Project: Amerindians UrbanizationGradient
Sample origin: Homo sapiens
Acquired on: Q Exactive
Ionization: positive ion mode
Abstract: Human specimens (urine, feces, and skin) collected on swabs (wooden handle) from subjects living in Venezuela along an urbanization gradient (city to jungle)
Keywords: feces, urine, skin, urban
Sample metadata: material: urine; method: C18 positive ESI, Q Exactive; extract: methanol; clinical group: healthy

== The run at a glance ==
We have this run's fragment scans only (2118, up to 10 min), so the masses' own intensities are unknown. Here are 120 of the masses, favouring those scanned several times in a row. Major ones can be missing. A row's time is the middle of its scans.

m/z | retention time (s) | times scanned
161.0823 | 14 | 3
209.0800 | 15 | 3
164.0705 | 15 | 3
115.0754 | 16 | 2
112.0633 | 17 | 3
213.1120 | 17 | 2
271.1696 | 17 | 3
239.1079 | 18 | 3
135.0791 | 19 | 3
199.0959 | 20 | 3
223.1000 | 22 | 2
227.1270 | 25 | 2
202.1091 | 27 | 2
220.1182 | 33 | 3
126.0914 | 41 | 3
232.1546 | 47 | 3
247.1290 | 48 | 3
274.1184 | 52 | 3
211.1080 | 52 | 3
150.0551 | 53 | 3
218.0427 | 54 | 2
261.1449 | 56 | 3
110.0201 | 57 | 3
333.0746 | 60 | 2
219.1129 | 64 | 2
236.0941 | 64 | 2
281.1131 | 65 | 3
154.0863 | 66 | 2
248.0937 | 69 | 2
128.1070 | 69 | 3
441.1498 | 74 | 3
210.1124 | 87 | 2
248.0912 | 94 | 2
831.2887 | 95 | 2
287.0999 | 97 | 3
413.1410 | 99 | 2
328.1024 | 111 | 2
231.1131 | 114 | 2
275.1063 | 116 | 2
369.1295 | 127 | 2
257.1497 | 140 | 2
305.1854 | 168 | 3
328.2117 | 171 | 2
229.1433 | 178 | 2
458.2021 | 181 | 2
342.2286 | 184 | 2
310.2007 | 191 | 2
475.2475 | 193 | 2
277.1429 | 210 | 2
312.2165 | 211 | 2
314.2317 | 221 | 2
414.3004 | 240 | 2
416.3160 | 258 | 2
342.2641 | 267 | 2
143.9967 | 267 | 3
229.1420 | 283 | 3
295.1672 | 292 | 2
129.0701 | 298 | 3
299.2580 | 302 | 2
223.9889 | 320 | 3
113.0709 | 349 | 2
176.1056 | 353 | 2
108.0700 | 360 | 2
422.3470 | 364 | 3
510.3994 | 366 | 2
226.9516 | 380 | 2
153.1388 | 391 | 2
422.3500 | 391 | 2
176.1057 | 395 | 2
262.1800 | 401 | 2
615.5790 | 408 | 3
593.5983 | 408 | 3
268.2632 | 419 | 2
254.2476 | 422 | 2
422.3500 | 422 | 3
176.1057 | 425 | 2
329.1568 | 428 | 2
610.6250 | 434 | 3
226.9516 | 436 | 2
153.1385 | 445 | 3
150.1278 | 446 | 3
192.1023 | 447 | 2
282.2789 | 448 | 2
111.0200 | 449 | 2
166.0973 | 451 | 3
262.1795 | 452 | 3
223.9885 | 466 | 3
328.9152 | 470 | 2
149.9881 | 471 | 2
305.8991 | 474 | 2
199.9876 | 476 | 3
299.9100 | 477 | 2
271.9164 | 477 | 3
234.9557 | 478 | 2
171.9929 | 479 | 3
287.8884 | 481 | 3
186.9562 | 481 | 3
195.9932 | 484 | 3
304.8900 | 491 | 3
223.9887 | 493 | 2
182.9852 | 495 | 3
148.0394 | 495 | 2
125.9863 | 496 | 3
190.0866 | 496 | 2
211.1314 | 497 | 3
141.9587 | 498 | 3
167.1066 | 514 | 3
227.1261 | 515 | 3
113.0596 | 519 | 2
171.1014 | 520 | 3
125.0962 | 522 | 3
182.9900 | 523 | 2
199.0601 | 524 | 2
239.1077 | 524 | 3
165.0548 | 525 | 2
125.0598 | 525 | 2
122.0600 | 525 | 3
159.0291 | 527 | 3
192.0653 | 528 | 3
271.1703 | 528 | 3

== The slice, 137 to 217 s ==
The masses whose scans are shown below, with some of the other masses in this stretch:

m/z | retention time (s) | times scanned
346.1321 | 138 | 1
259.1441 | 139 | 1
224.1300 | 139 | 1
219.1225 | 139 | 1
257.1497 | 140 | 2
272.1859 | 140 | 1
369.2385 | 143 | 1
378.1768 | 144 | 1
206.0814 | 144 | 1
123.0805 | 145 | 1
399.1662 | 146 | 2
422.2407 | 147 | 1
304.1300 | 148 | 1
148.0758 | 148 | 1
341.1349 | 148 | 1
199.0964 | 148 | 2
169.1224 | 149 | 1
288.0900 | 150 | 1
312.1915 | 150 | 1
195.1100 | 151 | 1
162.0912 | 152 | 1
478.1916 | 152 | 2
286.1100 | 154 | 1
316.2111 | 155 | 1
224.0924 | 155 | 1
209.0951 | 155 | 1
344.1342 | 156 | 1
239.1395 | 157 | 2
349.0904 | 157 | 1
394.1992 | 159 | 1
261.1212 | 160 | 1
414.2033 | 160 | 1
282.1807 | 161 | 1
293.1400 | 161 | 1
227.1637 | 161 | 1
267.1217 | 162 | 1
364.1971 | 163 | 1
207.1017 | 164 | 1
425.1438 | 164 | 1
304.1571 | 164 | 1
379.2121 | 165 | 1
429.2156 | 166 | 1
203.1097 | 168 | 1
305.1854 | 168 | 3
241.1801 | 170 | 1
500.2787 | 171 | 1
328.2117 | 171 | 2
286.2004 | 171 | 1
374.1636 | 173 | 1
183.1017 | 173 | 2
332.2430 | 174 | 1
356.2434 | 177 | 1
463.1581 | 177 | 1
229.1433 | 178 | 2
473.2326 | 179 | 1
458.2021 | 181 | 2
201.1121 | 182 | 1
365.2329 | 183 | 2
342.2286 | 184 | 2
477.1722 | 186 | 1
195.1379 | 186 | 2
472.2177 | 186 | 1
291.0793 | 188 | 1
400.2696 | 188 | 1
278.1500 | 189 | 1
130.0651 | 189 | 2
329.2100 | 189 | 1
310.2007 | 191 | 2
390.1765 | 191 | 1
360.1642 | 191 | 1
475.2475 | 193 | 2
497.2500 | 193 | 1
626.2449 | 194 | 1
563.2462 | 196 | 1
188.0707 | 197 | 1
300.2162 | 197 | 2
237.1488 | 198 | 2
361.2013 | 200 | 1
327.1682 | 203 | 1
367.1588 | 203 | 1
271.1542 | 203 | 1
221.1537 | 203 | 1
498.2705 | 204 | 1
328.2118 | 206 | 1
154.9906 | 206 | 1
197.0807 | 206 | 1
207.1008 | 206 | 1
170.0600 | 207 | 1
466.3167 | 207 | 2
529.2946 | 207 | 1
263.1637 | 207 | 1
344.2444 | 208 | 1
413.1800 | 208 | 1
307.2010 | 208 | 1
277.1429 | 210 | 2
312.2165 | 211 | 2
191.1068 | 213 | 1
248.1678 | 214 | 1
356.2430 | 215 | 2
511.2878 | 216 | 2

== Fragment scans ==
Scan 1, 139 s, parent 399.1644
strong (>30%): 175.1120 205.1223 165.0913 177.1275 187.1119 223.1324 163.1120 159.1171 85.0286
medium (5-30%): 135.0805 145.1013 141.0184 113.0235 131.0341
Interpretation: Precursor loses C6H8O6 to 223.1324. Best ion formula, uncertain: C19H27O9+.

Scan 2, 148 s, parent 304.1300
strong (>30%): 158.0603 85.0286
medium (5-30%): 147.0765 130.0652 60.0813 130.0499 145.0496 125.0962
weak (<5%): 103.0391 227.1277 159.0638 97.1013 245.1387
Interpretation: Likely formula C15H17N3O4 ([M+H]+, ion C15H18N3O4+).

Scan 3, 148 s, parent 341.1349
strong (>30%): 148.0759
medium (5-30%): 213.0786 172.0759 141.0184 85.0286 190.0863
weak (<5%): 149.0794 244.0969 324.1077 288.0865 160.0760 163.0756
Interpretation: Likely formula C15H17NO7 ([M+NH4]+, ion C15H21N2O7+).

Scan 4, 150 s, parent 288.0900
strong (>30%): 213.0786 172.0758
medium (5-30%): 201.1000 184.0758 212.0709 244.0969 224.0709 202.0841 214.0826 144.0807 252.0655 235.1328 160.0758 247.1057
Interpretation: Low-mass fragments fit 144.0807 C10H10N+. Candidate ion formulas, none certain: C12H18NO5S+, score 0.66; C15H15ClN3O+, score 0.33. Top candidate: [M+H]+ of C12H17NO5S.

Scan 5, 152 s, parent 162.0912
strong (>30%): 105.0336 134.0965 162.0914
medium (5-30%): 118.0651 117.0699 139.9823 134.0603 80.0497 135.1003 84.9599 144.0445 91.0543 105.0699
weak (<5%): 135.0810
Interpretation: The ion is C10H12NO+.

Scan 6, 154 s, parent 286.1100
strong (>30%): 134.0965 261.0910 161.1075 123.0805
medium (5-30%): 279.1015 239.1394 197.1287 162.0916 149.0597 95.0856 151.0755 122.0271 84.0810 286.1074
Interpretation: Low-mass fragments fit 134.0965 C9H12N+, 123.0805 C8H11O+, 95.0856 C7H11+, 84.0810 C5H10N+.

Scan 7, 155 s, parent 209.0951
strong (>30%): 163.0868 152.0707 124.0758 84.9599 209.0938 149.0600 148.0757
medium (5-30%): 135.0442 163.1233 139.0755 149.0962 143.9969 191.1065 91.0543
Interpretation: Best ion formula, uncertain: C15H13O+. The call may need more than this one scan. Much of the strong signal is not assigned to this ion.

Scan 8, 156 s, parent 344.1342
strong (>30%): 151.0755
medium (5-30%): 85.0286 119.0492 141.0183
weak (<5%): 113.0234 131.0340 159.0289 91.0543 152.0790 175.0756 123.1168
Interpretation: Likely formula C15H18O8 ([M+NH4]+, ion C15H22NO8+). Likely class: Organooxygen compounds.
Ranked candidates for C15H18O8 [M+NH4]+: 32% 4-vinylguaiacol glucuronide, C=Cc1ccc(OC2OC(C(=O)O)C(O)C(O)C2O)c(OC)c1; 68% other

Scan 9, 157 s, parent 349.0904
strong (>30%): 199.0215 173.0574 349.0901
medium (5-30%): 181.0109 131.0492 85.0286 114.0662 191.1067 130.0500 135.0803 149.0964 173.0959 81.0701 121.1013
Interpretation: Appears at about the same time as scan 8, and together they fit one molecule, C15H18O8, as [M+NH4]+ there and [M+Na]+ here. Going by this scan only: Precursor loses C6H8O6 to 173.0574. Low-mass fragments fit 149.0964 C10H13O+, 130.0500 C5H8NO3+, 114.0662 C4H8N3O+, 85.0286 C4H5O2+, 81.0701 C6H9+.

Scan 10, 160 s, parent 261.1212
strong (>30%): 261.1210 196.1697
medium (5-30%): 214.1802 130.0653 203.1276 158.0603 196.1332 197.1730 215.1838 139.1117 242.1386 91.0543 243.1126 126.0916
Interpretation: The ion is C12H18N2NaO3+. Another ion of the same compound would help confirm this.

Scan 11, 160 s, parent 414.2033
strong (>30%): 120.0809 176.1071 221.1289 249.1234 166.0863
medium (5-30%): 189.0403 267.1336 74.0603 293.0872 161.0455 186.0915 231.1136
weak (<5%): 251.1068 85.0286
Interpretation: Likely Phe-Thr-Phe, CC(O)C(NC(=O)C(N)Cc1ccccc1)C(=O)NC(Cc1ccccc1)C(=O)O or a close isomer (C22H27N3O5, [M+H]+).

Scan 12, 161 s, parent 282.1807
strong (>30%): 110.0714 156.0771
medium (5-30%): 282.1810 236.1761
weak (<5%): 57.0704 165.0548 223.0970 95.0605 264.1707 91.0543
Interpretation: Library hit: c1(CC(NC(=O)CCCCCCC)C(=O)O)c[nH]cn1; C14H23N3O3; [M+H]+. Alternative with the same formula: His-C8:0 (CCCCCCCC(=O)NC(Cc1ncc[nH]1)C(=O)O).

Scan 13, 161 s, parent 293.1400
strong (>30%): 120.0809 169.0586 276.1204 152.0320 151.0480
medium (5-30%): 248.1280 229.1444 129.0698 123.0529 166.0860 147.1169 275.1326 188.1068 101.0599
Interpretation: Low-mass fragments fit 147.1169 C11H15+, 129.0698 C10H9+, 120.0809 C8H10N+, 101.0599 C5H9O2+. Often a marker: 120.0809 (phenylalanine immonium); isomers are possible.

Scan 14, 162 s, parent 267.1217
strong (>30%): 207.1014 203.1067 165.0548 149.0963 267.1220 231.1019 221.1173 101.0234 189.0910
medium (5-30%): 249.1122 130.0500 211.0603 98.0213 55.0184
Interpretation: Precursor loses 2 H2O to 231.1019, CH2O2 to 221.1173, C2H4O2 to 207.1014, CH2O2 + H2O to 203.1067. Low-mass fragments fit 149.0963 C10H13O+, 101.0234 C4H5O3+, 55.0184 C3H3O+. Candidate ion formulas, none certain: C14H19O5+, score 0.82.

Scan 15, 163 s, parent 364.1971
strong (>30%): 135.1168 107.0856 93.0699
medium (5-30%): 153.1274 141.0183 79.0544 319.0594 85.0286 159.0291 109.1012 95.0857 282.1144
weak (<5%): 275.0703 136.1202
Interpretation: Level 3: related to the [M+NH4]+ ion of 2-(hydroxymethyl)-6-[4-(hydroxymethyl)-1-propan-2-ylcyclohex-3-en-1-yl]oxyoxane-3,4,5-triol, CC(C)C1(OC2OC(CO)C(O)C(O)C2O)CC=C(CO)CC1, with +O -H2 (+13.9793 Da). So [M+NH4]+ of C16H26O8. Treat the relationship as a lead only.

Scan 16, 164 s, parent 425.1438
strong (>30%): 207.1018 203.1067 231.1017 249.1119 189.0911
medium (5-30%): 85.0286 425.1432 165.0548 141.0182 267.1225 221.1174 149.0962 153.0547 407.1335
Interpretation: The ion is C20H25O10+.

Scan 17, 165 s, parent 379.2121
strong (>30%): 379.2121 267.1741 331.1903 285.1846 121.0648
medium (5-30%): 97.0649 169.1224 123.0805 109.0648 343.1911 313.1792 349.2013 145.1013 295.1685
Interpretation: [M+H]+ of C21H30O6. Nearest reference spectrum 18-hydroxycortisol, CC12CCC(=O)C=C1CCC1C2C(O)CC2(CO)C1CCC2(O)C(=O)CO; the fit is partial, so an isomer is as likely.

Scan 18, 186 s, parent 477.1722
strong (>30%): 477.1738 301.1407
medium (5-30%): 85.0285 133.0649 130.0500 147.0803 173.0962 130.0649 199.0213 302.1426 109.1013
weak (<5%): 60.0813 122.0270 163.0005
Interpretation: Likely formula C22H30O10 ([M+Na]+, ion C22H30NaO10+).

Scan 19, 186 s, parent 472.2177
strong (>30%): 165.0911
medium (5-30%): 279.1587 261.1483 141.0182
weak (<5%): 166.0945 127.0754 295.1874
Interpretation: Comes out with scan 18, and the two masses fit one molecule, C22H30O10, as [M+Na]+ there and [M+NH4]+ here. Likely alpha-CEHC glucuronide, Cc1c(C)c2c(c(C)c1OC1OC(C(=O)O)C(O)C(O)C1O)CCC(C)(CCC(=O)O)O2 or a close isomer (C22H30O10, [M+NH4]+).
Ranked candidates for C22H30O10 [M+NH4]+: 36% alpha-CEHC glucuronide, Cc1c(C)c2c(c(C)c1OC1OC(C(=O)O)C(O)C(O)C1O)CCC(C)(CCC(=O)O)O2; 64% other

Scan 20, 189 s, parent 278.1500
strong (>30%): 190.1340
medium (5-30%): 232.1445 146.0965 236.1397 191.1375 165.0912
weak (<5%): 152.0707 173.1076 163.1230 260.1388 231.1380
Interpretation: Likely formula C14H19N3O3 ([M+H]+, ion C14H20N3O3+).

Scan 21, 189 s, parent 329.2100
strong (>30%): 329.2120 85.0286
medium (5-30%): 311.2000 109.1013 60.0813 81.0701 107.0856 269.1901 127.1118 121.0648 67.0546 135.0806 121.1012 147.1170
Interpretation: The ion is C21H29O3+.

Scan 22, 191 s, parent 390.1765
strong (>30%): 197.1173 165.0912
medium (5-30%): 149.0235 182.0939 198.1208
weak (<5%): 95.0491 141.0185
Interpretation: Likely formula C17H24O9 ([M+NH4]+, ion C17H28NO9+). Likely class: Organooxygen compounds.

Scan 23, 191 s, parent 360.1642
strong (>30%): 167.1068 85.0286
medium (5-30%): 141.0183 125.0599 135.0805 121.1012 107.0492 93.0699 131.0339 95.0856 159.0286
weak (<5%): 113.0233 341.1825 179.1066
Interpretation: Best ion formula, uncertain: C16H26NO8+.

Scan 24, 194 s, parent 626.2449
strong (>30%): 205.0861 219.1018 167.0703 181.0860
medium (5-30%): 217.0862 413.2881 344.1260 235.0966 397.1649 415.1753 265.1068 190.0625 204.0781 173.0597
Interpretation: Likely formula C29H36O14 ([M+NH4]+, ion C29H40NO14+).

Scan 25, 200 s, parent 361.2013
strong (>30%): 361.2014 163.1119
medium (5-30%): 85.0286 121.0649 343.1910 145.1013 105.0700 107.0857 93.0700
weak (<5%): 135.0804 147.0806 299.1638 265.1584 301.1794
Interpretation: Putatively Cortisone (C21H28O5, [M+H]+): CC12CCC(=O)C=C1CCC1C2C(=O)CC2(C)C1CCC2(O)C(=O)CO

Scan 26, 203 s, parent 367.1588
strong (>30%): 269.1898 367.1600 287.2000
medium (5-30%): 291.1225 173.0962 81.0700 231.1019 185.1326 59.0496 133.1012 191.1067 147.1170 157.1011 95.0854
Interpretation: Low-mass fragments fit 157.1011 C12H13+, 147.1170 C11H15+, 133.1012 C10H13+, 81.0700 C6H9+, 59.0496 C3H7O+. Candidate ion formulas, none certain: C19H27O5S+, score 0.14.

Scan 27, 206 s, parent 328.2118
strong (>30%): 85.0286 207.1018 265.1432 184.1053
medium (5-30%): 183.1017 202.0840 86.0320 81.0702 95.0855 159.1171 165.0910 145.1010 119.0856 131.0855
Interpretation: Best ion formula, uncertain: C17H30NO5+.

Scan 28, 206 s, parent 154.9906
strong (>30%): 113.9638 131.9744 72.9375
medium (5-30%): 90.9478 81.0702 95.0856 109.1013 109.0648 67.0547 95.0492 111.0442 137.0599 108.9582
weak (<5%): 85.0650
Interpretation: Reads as inorganic or metal-containing ion.

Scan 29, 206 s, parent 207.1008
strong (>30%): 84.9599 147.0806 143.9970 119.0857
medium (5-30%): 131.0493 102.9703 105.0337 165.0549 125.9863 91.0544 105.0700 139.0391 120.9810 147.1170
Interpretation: Precursor loses C3H6 to 165.0549, C2H4O2 to 147.0806, C5H8 to 139.0391. Best ion formula, uncertain: C12H15O3+.
Ranked candidates for C12H14O3 [M+H]+: 8% CC(=O)C=CC=CC=CC1CCC(=O)O1 (in silico); 7% 1,3a,4,6,7,8a,9,9a-octahydroazuleno[6,7-b]furan-2,8-dione, O=C1CC2CC3C(=O)CCC3=CCC2O1; 3% 3a,4,5,6,9,10-hexahydro-1H-benzo[d][1]benzofuran-2,8-dione, O=C1C=C2CCCC3OC(=O)CC23CC1; 82% other

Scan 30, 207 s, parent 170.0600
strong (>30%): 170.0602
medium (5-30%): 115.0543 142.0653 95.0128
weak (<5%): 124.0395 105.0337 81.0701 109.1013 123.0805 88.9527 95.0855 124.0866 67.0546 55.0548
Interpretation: Precursor loses CO to 142.0653. The ion is C11H8NO+. This scan alone may not settle the call.

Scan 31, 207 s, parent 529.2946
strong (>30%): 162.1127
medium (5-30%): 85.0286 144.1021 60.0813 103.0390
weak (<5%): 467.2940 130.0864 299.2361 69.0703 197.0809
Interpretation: Low-mass fragments fit 162.1127 C7H16NO3+, 144.1021 C7H14NO2+, 103.0390 C4H7O3+, 85.0286 C4H5O2+, 60.0813 C3H10N+. Often a marker: 85.0286 (the acylcarnitine marker); isomers are possible. Candidate ion formulas, none certain: C26H45N2O7S+, score 0.60.

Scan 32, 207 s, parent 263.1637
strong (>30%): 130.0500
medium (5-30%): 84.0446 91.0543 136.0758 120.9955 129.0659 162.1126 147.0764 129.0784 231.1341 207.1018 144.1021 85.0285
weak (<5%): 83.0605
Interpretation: The ion is C16H23O3+. This scan alone may not settle the call. Much of the strong signal is not assigned to this ion.

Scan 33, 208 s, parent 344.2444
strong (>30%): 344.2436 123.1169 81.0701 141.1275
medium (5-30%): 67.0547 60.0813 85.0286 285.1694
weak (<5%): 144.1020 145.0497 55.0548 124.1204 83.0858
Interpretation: Likely formula C18H33NO5 ([M+H]+, ion C18H34NO5+).

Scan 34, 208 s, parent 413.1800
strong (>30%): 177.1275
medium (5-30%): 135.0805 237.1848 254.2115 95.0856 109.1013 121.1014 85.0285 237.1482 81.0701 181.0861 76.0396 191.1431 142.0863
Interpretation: Low-mass fragments fit 135.0805 C9H11O+, 121.1014 C9H13+, 109.1013 C8H13+, 95.0856 C7H11+, 85.0285 C4H5O2+.

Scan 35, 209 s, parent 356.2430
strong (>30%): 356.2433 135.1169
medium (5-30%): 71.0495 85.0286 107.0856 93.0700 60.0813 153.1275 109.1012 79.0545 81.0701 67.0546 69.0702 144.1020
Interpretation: Likely formula C19H33NO5 ([M+H]+, ion C19H34NO5+).

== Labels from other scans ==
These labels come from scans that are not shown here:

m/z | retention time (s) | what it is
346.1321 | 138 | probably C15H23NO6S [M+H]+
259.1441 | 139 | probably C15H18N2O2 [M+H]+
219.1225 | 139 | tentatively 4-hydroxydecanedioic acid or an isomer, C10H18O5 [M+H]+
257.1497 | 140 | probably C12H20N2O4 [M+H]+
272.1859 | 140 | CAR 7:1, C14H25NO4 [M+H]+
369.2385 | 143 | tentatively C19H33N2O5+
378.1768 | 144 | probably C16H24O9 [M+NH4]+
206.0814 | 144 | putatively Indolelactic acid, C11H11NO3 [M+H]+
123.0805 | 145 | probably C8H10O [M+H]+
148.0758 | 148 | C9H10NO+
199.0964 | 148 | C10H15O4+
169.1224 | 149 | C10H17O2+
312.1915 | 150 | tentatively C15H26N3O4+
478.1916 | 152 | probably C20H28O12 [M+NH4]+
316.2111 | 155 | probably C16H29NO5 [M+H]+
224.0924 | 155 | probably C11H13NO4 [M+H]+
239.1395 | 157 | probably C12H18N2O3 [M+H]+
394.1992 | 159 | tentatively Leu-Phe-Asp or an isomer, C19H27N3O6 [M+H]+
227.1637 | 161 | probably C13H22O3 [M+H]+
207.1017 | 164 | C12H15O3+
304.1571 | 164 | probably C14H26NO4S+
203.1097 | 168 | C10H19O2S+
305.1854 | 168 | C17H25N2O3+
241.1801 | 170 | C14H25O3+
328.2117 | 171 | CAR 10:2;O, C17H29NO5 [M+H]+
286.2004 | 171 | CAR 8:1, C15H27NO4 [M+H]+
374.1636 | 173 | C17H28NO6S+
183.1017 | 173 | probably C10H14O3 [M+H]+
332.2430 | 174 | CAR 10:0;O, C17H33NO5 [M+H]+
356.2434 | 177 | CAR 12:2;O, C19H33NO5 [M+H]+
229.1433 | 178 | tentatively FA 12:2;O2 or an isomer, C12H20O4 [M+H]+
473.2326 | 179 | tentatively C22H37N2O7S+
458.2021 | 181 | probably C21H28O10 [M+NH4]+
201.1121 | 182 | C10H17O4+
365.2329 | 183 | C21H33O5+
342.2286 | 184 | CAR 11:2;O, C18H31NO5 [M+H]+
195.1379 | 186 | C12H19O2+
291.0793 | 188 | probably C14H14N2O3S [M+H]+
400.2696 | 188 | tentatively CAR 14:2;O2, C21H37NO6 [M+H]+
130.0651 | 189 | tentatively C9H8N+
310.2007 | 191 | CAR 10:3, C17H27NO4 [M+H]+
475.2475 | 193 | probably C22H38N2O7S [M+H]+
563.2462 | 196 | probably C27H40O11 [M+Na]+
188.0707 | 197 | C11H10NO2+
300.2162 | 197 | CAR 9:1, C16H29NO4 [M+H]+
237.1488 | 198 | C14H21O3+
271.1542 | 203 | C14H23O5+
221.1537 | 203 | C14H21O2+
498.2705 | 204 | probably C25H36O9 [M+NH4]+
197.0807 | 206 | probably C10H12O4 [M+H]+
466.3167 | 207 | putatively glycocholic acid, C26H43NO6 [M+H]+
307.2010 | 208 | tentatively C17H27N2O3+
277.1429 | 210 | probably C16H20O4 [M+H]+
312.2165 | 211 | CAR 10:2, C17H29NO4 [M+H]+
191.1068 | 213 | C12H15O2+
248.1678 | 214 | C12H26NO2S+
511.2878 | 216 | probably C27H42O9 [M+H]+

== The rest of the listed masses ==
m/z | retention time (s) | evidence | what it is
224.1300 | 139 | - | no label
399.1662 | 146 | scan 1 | tentatively C19H27O9+
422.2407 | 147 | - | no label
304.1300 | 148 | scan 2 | probably C15H17N3O4 [M+H]+
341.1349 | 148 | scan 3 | probably C15H17NO7 [M+NH4]+
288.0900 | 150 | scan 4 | no label
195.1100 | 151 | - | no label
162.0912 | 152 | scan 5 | C10H12NO+
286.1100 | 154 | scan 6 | no label
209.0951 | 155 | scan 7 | tentatively C15H13O+ (the spectrum may be mixed)
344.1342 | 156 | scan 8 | probably C15H18O8 [M+NH4]+
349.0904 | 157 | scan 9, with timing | probably [M+Na]+ of the molecule that gives 344.1342 (C15H18O8)
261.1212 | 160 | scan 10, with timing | probably [M+Na]+ of the molecule that gives 239.1395 (C12H18N2O3)
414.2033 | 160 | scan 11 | likely Phe-Thr-Phe or an isomer, C22H27N3O5 [M+H]+
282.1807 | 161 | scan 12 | putatively CCCCCCCC(=O)NC(Cc1c[nH]cn1)C(=O)O or an isomer, C14H23N3O3 [M+H]+
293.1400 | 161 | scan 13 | no label
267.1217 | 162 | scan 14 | no label
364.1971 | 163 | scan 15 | probably C16H26O8 [M+NH4]+
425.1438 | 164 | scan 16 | C20H25O10+
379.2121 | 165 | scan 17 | tentatively 18-hydroxycortisol or an isomer, C21H30O6 [M+H]+
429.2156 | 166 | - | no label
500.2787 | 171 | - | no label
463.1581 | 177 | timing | probably [M+Na]+ of the molecule that gives 458.2021 (C21H28O10)
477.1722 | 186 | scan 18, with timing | probably [M+Na]+ of the molecule that gives 472.2177 (likely alpha-CEHC glucuronide or an isomer)
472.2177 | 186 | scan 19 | likely alpha-CEHC glucuronide or an isomer, C22H30O10 [M+NH4]+
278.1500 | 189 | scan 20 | probably C14H19N3O3 [M+H]+
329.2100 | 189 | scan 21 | C21H29O3+
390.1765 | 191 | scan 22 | probably C17H24O9 [M+NH4]+
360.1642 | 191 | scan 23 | tentatively C16H26NO8+
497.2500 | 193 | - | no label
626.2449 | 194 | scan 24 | probably C29H36O14 [M+NH4]+
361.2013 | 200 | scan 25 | putatively Cortisone, C21H28O5 [M+H]+
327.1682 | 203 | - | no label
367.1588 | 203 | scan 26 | no label
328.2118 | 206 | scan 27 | tentatively C17H30NO5+
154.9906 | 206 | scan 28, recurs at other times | probably an inorganic or metal-containing ion (perhaps background, or a peak's tail)
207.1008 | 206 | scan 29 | tentatively C12H15O3+
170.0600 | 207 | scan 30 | probably C11H8NO+
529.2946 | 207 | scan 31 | no label
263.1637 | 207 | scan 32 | probably C16H23O3+ (the spectrum may be mixed)
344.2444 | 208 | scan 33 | probably C18H33NO5 [M+H]+
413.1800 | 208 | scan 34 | no label
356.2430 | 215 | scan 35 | probably C19H33NO5 [M+H]+

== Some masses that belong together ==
- At 156 s, 2 masses probably come from one molecule, C15H18O8: 344.1342 [M+NH4]+ and 349.0904 [M+Na]+.
- At 157 s, 2 masses probably come from one molecule, C12H18N2O3: 239.1395 [M+H]+ and 261.1212 [M+Na]+.
- At 181 s, 2 masses probably come from one molecule, C21H28O10: 458.2021 [M+NH4]+ and 463.1581 [M+Na]+.
- At 186 s, 2 masses probably come from one molecule, likely alpha-CEHC glucuronide or an isomer (C22H30O10): 472.2177 [M+NH4]+ and 477.1722 [M+Na]+.